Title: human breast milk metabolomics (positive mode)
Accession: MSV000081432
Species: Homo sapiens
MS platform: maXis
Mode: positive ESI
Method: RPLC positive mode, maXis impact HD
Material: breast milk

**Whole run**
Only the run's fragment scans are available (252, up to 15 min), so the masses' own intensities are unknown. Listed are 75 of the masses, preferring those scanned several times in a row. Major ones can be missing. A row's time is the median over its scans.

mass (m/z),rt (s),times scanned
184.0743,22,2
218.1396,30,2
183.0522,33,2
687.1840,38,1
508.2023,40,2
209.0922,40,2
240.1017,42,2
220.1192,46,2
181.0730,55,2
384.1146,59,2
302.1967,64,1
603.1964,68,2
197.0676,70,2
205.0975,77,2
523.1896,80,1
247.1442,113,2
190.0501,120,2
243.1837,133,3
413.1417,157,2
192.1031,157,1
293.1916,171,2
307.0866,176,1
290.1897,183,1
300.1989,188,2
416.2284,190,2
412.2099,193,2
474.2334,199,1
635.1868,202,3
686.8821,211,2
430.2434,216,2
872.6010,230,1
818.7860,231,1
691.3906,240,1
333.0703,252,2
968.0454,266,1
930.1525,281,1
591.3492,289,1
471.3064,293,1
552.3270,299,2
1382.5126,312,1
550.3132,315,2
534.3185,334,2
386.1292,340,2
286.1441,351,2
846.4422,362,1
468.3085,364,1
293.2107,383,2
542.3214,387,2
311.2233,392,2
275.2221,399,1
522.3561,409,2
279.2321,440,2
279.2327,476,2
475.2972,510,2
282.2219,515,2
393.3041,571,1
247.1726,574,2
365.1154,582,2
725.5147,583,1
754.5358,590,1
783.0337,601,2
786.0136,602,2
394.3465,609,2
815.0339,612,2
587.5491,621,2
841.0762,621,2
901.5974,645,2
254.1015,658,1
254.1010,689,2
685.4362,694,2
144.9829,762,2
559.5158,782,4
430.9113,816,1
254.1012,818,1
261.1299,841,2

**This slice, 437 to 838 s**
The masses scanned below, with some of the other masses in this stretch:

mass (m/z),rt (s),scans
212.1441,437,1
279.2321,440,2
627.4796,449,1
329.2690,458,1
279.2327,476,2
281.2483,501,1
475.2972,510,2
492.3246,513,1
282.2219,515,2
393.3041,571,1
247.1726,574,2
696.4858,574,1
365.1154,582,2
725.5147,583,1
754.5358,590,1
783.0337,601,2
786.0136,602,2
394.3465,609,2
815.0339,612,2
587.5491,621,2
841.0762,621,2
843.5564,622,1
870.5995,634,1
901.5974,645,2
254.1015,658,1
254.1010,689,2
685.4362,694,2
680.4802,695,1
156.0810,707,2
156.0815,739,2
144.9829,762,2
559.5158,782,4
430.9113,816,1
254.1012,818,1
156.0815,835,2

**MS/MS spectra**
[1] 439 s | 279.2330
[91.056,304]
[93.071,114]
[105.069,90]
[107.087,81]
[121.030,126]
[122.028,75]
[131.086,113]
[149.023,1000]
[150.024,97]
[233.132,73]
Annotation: Ion formula probably C18H31O2+. Some main peaks are unassigned, so the spectrum may be mixed.

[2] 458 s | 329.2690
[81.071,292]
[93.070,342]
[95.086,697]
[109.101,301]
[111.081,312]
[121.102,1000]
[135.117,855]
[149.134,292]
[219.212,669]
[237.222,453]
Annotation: Likely formula C19H36O4 ([M+H]+, ion C19H37O4+). Estimated probability 0.95.
Peaks:
81.071: C6H9+
93.070: C7H9+
95.086: C7H11+
109.101: C8H13+
111.081: C7H11O+
121.102: C9H13+
135.117: C10H15+
149.134: C11H17+
219.212: C16H27+
237.222: C16H29O+ loss of C3H8O3

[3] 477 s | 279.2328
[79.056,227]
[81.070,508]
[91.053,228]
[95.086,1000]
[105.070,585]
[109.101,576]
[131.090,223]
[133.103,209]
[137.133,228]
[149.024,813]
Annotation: Ion formula C18H31O2+; adduct and structure open. Estimated probability 0.98.
Peaks:
79.056: C6H7+
81.070: C6H9+
95.086: C7H11+
105.070: C8H9+
109.101: C8H13+
133.103: C10H13+
137.133: C10H17+

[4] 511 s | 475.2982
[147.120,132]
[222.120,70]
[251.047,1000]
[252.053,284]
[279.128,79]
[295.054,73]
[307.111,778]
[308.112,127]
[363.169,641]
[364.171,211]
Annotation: Ion formula probably C28H44O4P+. A better scan would help confirm this. Estimated probability 0.69.
Candidates for C28H43O4P [M+H]+, with the chance of each:
CC(C)(C)CC(C)(C)c1ccc(OP(=O)(O)Oc2ccc(C(C)(C)CC(C)(C)C)cc2)cc1 15%
bis(4-tert-butylphenyl) 2-ethylhexyl phosphate, CCCCC(CC)COP(=O)(Oc1ccc(C(C)(C)C)cc1)Oc1ccc(C(C)(C)C)cc1 14%
something else 71%
Peaks:
307.111: C16H20O4P+
363.169: C20H28O4P+

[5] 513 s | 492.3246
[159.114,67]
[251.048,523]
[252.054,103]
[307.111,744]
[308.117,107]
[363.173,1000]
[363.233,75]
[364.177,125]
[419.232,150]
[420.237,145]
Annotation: Tentatively bis(2,4-ditert-butylphenyl) hydrogen phosphate, CC(C)(C)c1ccc(OP(=O)(O)Oc2ccc(C(C)(C)C)cc2C(C)(C)C)c(C(C)(C)C)c1 (C28H43O4P, [M+NH4]+). Estimated probability 0.59. Likely class: Organic phosphoric acids and derivatives. A better scan would help confirm this.
Candidates for C28H43O4P [M+NH4]+, with the chance of each:
bis(2,4-ditert-butylphenyl) hydrogen phosphate, CC(C)(C)c1ccc(OP(=O)(O)Oc2ccc(C(C)(C)C)cc2C(C)(C)C)c(C(C)(C)C)c1 59%
bis(2,6-ditert-butylphenyl) hydrogen phosphate, CC(C)(C)c1cccc(C(C)(C)C)c1OP(=O)(O)Oc1c(C(C)(C)C)cccc1C(C)(C)C 3%
bis(3,5-ditert-butylphenyl) hydrogen phosphate, CC(C)(C)c1cc(OP(=O)(O)Oc2cc(C(C)(C)C)cc(C(C)(C)C)c2)cc(C(C)(C)C)c1 3%
something else 35%
Peaks:
307.111: C16H20O4P+
363.173: C20H28O4P+
419.232: C24H36O4P+ loss of C4H11N

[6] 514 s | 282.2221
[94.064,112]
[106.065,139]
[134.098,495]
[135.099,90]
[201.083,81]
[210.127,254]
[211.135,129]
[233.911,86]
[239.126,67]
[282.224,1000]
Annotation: Likely formula C20H27N ([M+H]+, ion C20H28N+). Estimated probability 0.75.
Candidates for C20H27N [M+H]+, with the chance of each:
N-phenyl-4-(2,4,4-trimethylpentan-2-yl)aniline, CC(C)(C)CC(C)(C)c1ccc(Nc2ccccc2)cc1 34%
DBDPA, CC(C)(C)c1ccc(Nc2ccc(C(C)(C)C)cc2)cc1 20%
something else 46%
Peaks:
94.064: C6H8N+
106.065: C7H8N+
134.098: C9H12N+
210.127: C15H16N+ loss of C5H12
282.224: C20H28N+ precursor

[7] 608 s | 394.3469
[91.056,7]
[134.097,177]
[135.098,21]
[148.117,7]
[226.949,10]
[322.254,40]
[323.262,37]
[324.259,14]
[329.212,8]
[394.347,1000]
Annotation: Tentatively DODPA, CC(C)(C)CC(C)(C)c1ccc(Nc2ccc(C(C)(C)CC(C)(C)C)cc2)cc1 (C28H43N, [M+H]+). A better scan would help confirm this. Estimated probability 0.56.
Candidates for C28H43N [M+H]+, with the chance of each:
DODPA, CC(C)(C)CC(C)(C)c1ccc(Nc2ccc(C(C)(C)CC(C)(C)C)cc2)cc1 56%
CCC(C)CC(C)(C)c1ccc(Nc2ccc(C(C)(C)CC(C)(C)C)cc2)cc1 7%
something else 37%
Peaks:
134.097: C9H12N+
322.254: C23H32N+ loss of C5H12
394.347: C28H44N+ precursor

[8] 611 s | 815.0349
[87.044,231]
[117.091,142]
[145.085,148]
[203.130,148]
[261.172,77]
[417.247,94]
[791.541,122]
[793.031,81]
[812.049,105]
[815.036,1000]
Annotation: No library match. No confident formula. Small ions: 87.044 C4H7O2+.

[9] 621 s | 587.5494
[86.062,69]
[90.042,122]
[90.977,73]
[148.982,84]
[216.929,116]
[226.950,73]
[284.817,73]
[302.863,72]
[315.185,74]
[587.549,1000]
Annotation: Ion formula C36H72N2NaO2+; adduct and structure open. This ion alone may not settle the call.

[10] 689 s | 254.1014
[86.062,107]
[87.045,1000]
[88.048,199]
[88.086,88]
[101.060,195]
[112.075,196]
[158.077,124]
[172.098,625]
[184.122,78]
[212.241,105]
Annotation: Tentatively 2-[acetyl(2-acetyloxyethyl)amino]ethyl acetate, CC(=O)OCCN(CCOC(C)=O)C(C)=O or a related isomer (C10H17NO5, [M+Na]+). Estimated probability 0.51. Likely class: Carboxylic acids and derivatives.
Candidates for C10H17NO5 [M+Na]+, with the chance of each:
2-[acetyl(2-acetyloxyethyl)amino]ethyl acetate, CC(=O)OCCN(CCOC(C)=O)C(C)=O 31%
something else 69%
Peaks:
86.062: C4H8NO+
87.045: C4H7O2+
101.060: C5H9O2+
112.075: C6H10NO+
172.098: C8H14NO3+ loss of C2H3NaO2

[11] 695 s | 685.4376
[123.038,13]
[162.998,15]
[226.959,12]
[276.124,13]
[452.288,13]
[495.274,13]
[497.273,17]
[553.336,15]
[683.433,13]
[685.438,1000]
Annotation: Ion formula C42H63NaO4P+; adduct and structure open. This ion alone may not settle the call.

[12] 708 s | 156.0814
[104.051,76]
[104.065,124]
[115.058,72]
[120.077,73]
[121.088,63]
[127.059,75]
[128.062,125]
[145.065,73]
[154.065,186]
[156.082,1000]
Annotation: Ion formula probably C11H10N+.

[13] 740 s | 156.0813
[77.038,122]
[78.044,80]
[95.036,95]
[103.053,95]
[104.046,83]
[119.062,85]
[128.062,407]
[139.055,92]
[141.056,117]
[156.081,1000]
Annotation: Ion formula C11H10N+; adduct and structure open.

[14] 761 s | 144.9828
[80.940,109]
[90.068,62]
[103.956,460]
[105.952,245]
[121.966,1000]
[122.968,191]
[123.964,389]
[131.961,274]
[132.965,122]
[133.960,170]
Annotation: Reads as inorganic or metal-containing ion. Estimated probability 0.80.

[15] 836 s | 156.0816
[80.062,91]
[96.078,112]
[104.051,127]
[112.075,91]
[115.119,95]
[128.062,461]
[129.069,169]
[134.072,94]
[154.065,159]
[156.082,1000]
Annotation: Likely formula C11H9N ([M+H]+, ion C11H10N+).

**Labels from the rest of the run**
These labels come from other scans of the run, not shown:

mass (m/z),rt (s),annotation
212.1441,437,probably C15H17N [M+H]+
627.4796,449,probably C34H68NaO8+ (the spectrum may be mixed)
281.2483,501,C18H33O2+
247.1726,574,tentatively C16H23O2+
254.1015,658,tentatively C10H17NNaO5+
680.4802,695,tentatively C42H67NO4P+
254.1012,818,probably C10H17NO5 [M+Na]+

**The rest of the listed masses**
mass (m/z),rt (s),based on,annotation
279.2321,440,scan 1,tentatively C18H31O2+ (the spectrum may be mixed)
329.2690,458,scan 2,probably C19H36O4 [M+H]+
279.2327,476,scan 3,C18H31O2+
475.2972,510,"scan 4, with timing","probably [M+H]+ of the molecule that gives 492.3246 (C28H43O4P), usually a lab contaminant"
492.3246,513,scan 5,"tentatively bis(2,4-ditert-butylphenyl) hydrogen phosphate, C28H43O4P [M+NH4]+, usually a lab contaminant"
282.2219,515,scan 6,probably C20H27N [M+H]+
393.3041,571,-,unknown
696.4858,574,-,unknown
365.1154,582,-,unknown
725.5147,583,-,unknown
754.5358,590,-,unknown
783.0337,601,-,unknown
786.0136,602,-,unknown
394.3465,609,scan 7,"tentatively DODPA, C28H43N [M+H]+, usually a lab contaminant"
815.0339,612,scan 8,unknown
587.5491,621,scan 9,probably C36H72N2NaO2+
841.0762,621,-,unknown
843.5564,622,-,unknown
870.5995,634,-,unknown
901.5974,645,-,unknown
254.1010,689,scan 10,"tentatively 2-[acetyl(2-acetyloxyethyl)amino]ethyl acetate or an isomer, C10H17NO5 [M+Na]+, usually a lab contaminant"
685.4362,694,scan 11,probably C42H63NaO4P+
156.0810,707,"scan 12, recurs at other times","tentatively C11H10N+ (perhaps background, or a peak's tail)"
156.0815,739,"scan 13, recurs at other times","probably C11H10N+ (perhaps background, or a peak's tail)"
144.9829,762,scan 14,probably an inorganic or metal-containing ion
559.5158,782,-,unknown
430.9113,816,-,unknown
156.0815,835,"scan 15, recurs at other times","probably C11H9N [M+H]+ (perhaps background, or a peak's tail)"

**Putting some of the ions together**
- At 513 s, 2 masses probably come from one molecule, tentatively bis(2,4-ditert-butylphenyl) hydrogen phosphate (C28H43O4P), usually a lab contaminant: 492.3246 [M+NH4]+ and 475.2972 [M+H]+.